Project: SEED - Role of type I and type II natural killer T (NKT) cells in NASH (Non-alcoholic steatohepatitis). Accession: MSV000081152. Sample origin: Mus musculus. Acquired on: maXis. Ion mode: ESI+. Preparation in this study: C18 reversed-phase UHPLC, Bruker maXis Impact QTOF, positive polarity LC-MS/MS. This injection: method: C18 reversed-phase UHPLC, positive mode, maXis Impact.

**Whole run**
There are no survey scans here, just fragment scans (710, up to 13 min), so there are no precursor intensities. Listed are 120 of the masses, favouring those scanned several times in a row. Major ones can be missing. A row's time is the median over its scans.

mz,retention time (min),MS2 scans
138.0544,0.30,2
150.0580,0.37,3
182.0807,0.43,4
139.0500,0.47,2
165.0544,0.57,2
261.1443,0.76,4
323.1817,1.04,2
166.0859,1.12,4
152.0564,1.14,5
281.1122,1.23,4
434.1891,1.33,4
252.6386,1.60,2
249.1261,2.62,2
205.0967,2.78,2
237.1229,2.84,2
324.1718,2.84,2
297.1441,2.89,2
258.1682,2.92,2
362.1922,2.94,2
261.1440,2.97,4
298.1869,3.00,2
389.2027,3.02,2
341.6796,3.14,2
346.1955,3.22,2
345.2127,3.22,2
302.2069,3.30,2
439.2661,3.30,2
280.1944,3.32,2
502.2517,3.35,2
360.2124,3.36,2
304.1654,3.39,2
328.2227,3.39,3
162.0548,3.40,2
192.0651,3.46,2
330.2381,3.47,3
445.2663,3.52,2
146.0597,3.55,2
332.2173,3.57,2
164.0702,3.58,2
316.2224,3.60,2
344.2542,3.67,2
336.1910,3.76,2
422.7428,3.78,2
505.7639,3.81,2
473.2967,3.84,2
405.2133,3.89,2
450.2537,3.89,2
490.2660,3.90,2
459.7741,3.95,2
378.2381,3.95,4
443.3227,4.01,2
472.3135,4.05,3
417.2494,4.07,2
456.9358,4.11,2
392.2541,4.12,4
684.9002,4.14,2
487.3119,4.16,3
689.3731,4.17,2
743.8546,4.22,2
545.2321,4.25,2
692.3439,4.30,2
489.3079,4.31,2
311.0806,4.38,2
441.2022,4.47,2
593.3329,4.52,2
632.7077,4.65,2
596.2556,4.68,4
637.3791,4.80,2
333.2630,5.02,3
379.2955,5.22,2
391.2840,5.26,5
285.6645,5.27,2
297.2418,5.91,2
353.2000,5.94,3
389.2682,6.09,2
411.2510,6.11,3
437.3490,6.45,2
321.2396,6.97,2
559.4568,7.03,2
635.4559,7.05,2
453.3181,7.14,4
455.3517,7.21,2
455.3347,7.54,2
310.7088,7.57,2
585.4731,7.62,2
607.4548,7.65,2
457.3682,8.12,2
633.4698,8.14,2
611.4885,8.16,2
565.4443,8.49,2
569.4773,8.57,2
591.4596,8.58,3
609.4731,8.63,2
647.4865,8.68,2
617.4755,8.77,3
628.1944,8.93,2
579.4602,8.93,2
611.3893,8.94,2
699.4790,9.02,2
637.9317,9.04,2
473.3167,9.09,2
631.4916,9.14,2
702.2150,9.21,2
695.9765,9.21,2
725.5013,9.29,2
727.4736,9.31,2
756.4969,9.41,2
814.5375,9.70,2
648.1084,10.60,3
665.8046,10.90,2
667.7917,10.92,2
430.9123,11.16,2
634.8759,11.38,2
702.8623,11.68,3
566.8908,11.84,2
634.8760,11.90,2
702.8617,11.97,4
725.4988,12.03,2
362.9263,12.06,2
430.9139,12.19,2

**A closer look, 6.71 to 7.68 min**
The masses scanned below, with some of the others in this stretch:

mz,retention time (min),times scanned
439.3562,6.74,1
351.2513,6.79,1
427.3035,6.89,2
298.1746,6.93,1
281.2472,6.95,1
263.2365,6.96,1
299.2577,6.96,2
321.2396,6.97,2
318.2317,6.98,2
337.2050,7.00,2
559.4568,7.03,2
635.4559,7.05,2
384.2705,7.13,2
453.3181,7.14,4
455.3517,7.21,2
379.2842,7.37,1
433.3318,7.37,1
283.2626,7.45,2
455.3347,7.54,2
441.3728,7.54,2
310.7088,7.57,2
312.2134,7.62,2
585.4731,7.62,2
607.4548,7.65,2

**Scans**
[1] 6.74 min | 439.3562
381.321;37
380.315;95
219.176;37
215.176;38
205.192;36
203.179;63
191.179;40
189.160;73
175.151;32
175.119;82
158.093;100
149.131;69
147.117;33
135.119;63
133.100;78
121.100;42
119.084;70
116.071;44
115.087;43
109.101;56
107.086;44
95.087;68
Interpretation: By mass alone: 147.117 C11H15+, 121.100 C9H13+, 115.087 C5H11N2O+, 109.101 C8H13+, 107.086 C8H11+. No confident formula. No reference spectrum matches.

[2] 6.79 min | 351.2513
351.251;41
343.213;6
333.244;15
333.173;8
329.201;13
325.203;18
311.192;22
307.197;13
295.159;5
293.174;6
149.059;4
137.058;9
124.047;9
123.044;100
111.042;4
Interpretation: Candidate ion formulas, none certain: C21H35O4+ 0.51. If right, neutral C21H34O4, [M+H]+. Under C21H35O4+: assigned ions: 293.174 C17H25O4+, 149.059 C9H9O2+, 123.044 C7H7O2+. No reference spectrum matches.

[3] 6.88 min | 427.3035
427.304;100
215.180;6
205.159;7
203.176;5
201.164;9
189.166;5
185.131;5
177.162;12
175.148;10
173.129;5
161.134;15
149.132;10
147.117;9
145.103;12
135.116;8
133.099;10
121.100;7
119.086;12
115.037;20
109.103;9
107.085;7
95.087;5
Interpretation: By mass alone: 149.132 C11H17+, 147.117 C11H15+, 135.116 C10H15+, 119.086 C9H11+, 107.085 C8H11+. No confident formula. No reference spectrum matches.

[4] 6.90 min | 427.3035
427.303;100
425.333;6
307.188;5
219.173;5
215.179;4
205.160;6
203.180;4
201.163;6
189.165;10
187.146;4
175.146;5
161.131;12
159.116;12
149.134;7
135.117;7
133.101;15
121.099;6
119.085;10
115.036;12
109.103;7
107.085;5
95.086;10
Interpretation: By mass alone: 135.117 C10H15+, 133.101 C10H13+, 107.085 C8H11+, 95.086 C7H11+. No confident formula. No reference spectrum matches.

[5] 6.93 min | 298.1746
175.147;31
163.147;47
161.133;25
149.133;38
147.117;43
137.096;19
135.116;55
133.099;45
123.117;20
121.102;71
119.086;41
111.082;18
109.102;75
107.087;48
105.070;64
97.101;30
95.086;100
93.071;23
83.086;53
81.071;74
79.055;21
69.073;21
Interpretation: By mass alone: 137.096 C9H13O+, 135.116 C10H15+, 119.086 C9H11+, 109.102 C8H13+, 105.070 C8H9+, 97.101 C7H13+. No confident formula. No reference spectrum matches.

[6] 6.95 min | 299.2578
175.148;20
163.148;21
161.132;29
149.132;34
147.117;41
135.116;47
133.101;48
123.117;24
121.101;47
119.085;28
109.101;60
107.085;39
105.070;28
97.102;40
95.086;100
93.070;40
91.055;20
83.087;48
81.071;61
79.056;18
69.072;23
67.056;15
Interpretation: Likely formula C18H34O3 ([M+H]+, ion C18H35O3+).
Fragment ions: 91.055 C7H7+; 93.070 C7H9+; 95.086 C7H11+; 97.102 C7H13+; 105.070 C8H9+; 107.085 C8H11+; 109.101 C8H13+ (C10H22O3 lost); 119.085 C9H11+; 121.101 C9H13+; 123.117 C9H15+ (C9H20O3 lost); 133.101 C10H13+; 135.116 C10H15+; 147.117 C11H15+; 149.132 C11H17+; 161.132 C12H17+; 163.148 C12H19+
Structure candidates for C18H34O3 [M+H]+, most likely first: FA 18:1+1O, CCCCCCCCC1OC1CCCCCCCC(=O)O, p=0.30; 10-Oxooctadecanoic acid, CCCCCCCCC(=O)CCCCCCCCC(=O)O, p=0.05; 12-Oxooctadecanoic acid, CCCCCCC(=O)CCCCCCCCCCC(=O)O, p=0.04; something else, p=0.61

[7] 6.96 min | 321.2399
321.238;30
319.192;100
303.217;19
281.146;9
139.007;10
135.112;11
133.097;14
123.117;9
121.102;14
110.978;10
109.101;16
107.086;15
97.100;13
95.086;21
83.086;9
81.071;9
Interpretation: Appears at about the same time as scan 6, and the two masses fit one molecule, C18H34O3, as [M+H]+ there and [M+Na]+ here. That would make the ion C18H34NaO3+.

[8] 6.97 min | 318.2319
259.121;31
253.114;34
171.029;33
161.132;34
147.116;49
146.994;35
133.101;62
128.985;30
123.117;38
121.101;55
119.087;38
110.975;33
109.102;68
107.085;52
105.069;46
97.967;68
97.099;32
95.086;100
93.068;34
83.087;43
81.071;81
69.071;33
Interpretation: By mass alone: 123.117 C9H15+, 109.102 C8H13+, 107.085 C8H11+, 95.086 C7H11+. No confident formula. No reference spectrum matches.

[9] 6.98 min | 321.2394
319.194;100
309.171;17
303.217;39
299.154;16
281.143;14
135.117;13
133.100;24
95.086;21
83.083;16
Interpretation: Comes out with scan 6, and the two masses fit one molecule, C18H34O3, as [M+H]+ there and [M+Na]+ here. The ion is then C18H34NaO3+.

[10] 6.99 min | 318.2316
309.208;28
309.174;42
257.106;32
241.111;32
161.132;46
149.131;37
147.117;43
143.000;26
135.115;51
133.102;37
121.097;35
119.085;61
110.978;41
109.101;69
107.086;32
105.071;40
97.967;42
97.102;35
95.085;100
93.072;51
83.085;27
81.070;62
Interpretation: By mass alone: 109.101 C8H13+, 107.086 C8H11+, 95.085 C7H11+, 83.085 C6H11+, 81.070 C6H9+. No confident formula. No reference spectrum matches.

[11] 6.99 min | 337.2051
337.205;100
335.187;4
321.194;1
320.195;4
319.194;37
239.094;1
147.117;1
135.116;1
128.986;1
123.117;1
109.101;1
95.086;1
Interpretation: Losses from the precursor: H2O to 319.194. Candidate ion formulas, none certain: C17H29N4OS+ 0.11. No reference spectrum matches.

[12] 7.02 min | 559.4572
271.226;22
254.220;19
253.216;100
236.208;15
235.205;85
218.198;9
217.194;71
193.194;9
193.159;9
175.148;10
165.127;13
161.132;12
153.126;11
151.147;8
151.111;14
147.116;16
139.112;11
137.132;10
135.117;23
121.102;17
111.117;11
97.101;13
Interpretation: Tentative composition C32H63O7+.
Fragment ions: 97.101 C7H13+; 111.117 C8H15+; 121.102 C9H13+; 135.117 C10H15+; 137.132 C10H17+; 139.112 C9H15O+; 147.116 C11H15+; 151.111 C10H15O+; 151.147 C11H19+; 153.126 C10H17O+; 161.132 C12H17+; 165.127 C11H17O+; 175.148 C13H19+; 193.159 C13H21O+; 193.194 C14H25+; 217.194 C16H25+; 235.205 C16H27O+; 253.216 C16H29O2+; 271.226 C16H31O3+
Structure candidates for C32H62O7 [M+H]+, most likely first: O=C(O)CCCCCCCCC(O)CCCCCCOC(=O)CCCCCCCCC(O)CCCCCCO, p=0.07; O=C(O)CCCCCCCCC(CCCCCCO)OC(=O)CCCCCCCCC(O)CCCCCCO, p=0.06; something else, p=0.87

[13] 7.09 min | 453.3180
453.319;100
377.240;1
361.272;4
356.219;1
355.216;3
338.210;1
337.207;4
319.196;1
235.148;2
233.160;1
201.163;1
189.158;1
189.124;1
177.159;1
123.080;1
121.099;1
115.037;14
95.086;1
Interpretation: Tentative composition C26H45O6+. This scan alone may not settle the call.

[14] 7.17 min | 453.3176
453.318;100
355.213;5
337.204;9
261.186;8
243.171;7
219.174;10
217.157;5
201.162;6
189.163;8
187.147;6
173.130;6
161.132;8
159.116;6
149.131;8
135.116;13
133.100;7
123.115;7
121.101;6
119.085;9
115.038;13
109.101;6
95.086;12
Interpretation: Likely formula C24H46O6 ([M+Na]+, ion C24H46NaO6+). This scan alone may not settle the call.
Fragment ions: 95.086 C7H11+; 109.101 C8H13+; 119.085 C9H11+; 121.101 C9H13+; 135.116 C10H15+; 149.131 C11H17+; 159.116 C12H15+; 161.132 C12H17+; 187.147 C14H19+; 219.174 C15H23O+; 453.318 C24H46NaO6+ precursor

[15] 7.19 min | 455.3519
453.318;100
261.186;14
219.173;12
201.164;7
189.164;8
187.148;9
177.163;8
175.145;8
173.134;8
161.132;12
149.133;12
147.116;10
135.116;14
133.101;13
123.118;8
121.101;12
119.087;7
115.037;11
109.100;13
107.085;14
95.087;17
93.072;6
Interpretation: The ion is C30H47O3+. This scan alone may not settle the call.

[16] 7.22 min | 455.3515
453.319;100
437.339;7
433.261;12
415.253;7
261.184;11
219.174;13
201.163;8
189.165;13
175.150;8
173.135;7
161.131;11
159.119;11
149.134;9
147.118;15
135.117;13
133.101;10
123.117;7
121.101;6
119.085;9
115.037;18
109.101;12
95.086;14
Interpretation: The ion is C30H47O3+. This scan alone may not settle the call. Some main peaks are unassigned, so the spectrum may be mixed.

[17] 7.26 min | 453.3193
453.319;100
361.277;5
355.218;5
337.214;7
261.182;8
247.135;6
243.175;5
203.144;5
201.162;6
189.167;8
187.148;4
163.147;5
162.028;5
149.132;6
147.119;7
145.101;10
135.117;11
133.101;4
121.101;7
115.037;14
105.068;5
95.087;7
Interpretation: Likely formula C24H46O6 ([M+Na]+, ion C24H46NaO6+). This scan alone may not settle the call.
Fragment ions: 115.037 C3H8NaO3+; 121.101 C9H13+; 133.101 C10H13+; 135.117 C10H15+; 145.101 C11H13+; 149.132 C11H17+; 163.147 C12H19+; 187.148 C14H19+; 243.175 C17H23O+; 261.182 C15H26NaO2+ (C9H20O4 lost); 453.319 C24H46NaO6+ precursor

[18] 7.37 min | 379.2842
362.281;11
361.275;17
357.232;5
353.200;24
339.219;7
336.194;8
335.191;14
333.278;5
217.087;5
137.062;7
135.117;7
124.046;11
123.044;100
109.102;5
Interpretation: Losses from the precursor: H2O to 361.275. Candidate ion formulas, none certain: C23H39O4+ 0.95. Under C23H39O4+: peaks explained: 361.275 C23H37O3+, 333.278 C22H37O2+, 135.117 C10H15+, 123.044 C7H7O2+. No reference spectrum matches.

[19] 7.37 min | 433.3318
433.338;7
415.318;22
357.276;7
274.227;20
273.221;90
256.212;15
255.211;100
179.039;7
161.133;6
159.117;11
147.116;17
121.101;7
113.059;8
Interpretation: Tentatively Barbourgenin, CC1C2C(CC3C4CCC5CC(O)CCC5(C)C4CCC32C)OC12CCC(CO)CO2 or a related isomer (C27H44O4, [M+H]+).
Fragment ions: 113.059 C6H9O2+; 121.101 C9H13+; 147.116 C11H15+; 159.117 C12H15+; 161.133 C12H17+; 255.211 C19H27+ (C8H18O4 lost); 273.221 C19H29O+ (C8H16O3 lost)

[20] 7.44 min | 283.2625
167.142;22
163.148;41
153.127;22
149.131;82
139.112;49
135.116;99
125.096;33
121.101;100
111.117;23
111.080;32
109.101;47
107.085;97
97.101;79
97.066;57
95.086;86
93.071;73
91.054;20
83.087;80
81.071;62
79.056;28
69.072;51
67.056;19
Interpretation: Likely formula C18H34O2 ([M+H]+, ion C18H35O2+). Class: Fatty Acyls.
Fragment ions: 81.071 C6H9+; 91.054 C7H7+; 93.071 C7H9+; 95.086 C7H11+ (C11H24O2 lost); 97.101 C7H13+ (C11H22O2 lost); 107.085 C8H11+; 109.101 C8H13+ (C10H22O2 lost); 111.080 C7H11O+ (C11H24O lost); 111.117 C8H15+ (C10H20O2 lost); 121.101 C9H13+; 125.096 C8H13O+ (C10H22O lost); 135.116 C10H15+; 139.112 C9H15O+ (C9H20O lost); 153.127 C10H17O+ (C8H18O lost); 167.142 C11H19O+ (C7H16O lost)

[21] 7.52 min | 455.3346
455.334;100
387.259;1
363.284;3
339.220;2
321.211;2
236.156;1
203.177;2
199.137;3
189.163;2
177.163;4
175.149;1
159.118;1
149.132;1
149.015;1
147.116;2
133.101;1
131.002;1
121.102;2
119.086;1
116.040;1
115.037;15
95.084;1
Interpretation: Likely formula C24H48O6 ([M+Na]+, ion C24H48NaO6+). This scan alone may not settle the call.
Fragment ions: 115.037 C3H8NaO3+; 119.086 C9H11+; 133.101 C10H13+; 149.132 C11H17+; 175.149 C13H19+; 177.163 C13H21+; 189.163 C14H21+; 455.334 C24H48NaO6+ precursor

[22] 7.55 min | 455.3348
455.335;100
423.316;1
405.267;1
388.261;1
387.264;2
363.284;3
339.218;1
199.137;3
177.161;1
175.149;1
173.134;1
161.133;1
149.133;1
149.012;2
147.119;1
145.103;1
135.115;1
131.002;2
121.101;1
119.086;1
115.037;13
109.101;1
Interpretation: Likely formula C24H48O6 ([M+Na]+, ion C24H48NaO6+). This scan alone may not settle the call.
Fragment ions: 109.101 C8H13+; 115.037 C3H8NaO3+; 119.086 C9H11+; 121.101 C9H13+; 149.133 C11H17+; 161.133 C12H17+; 175.149 C13H19+; 455.335 C24H48NaO6+ precursor

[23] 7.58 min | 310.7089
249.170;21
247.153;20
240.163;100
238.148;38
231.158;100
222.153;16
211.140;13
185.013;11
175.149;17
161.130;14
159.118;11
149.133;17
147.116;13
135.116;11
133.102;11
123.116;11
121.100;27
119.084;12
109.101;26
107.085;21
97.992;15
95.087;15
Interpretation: By mass alone: 109.101 C8H13+, 107.085 C8H11+. No confident formula. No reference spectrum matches.

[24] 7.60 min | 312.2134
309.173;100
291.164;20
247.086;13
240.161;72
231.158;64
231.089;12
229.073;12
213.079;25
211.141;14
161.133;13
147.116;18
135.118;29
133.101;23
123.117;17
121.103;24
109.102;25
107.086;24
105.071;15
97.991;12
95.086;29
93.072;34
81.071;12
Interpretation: By mass alone: 107.086 C8H11+. No confident formula. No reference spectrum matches.

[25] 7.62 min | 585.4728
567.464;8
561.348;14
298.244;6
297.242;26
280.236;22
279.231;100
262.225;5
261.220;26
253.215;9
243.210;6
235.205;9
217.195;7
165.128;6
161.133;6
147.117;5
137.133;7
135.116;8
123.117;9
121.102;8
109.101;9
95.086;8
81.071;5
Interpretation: Tentative composition C34H65O7+.
Fragment ions: 109.101 C8H13+; 121.102 C9H13+; 123.117 C9H15+; 135.116 C10H15+; 137.133 C10H17+; 147.117 C11H15+; 161.133 C12H17+; 165.128 C11H17O+; 217.195 C16H25+; 235.205 C16H27O+; 243.210 C18H27+; 253.215 C16H29O2+; 261.220 C18H29O+; 279.231 C18H31O2+; 297.242 C18H33O3+; 567.464 C34H63O6+ (H2O lost)

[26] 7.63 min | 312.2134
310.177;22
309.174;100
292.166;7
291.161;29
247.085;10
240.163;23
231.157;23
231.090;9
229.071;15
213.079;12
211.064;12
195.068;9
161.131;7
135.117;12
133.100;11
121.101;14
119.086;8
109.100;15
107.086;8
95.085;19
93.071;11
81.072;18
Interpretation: By mass alone: 107.086 C8H11+, 95.085 C7H11+. No confident formula. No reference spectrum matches.

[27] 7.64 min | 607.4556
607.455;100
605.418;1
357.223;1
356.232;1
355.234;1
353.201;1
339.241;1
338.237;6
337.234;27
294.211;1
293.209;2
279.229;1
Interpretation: Tentative composition C34H64NaO7+.
Fragment ions: 293.209 C16H30NaO3+; 337.234 C18H34NaO4+; 607.455 C34H64NaO7+ precursor

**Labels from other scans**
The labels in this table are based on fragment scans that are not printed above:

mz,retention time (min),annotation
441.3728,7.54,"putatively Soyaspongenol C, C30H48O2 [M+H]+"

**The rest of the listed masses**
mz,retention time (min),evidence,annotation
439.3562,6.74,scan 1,not assigned
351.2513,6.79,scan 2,not assigned
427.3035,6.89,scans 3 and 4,not assigned
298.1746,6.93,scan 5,not assigned
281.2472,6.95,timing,probably [M+H-H2O]+ of the molecule that gives 299.2577 (C18H34O3)
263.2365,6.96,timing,probably [M+H-2H2O]+ of the molecule that gives 299.2577 (C18H34O3)
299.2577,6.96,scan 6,probably C18H34O3 [M+H]+
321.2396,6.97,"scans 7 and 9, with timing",probably [M+Na]+ of the molecule that gives 299.2577 (C18H34O3)
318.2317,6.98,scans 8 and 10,not assigned
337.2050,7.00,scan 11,not assigned
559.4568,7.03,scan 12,tentatively C32H63O7+
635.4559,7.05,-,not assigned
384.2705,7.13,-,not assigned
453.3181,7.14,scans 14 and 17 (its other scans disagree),probably C24H46O6 [M+Na]+
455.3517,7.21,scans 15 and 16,probably C30H47O3+
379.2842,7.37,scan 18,not assigned
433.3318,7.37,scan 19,"tentatively Barbourgenin or an isomer, C27H44O4 [M+H]+"
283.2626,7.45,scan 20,probably C18H34O2 [M+H]+
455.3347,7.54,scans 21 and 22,probably C24H48O6 [M+Na]+
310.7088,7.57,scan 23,not assigned
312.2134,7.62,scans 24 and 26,not assigned
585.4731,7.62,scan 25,tentatively C34H65O7+
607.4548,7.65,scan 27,tentatively C34H64NaO7+

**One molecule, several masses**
- At 6.96 min, 4 masses probably come from one molecule, C18H34O3: 299.2577 [M+H]+, 321.2396 [M+Na]+, 281.2472 [M+H-H2O]+ and 263.2365 [M+H-2H2O]+.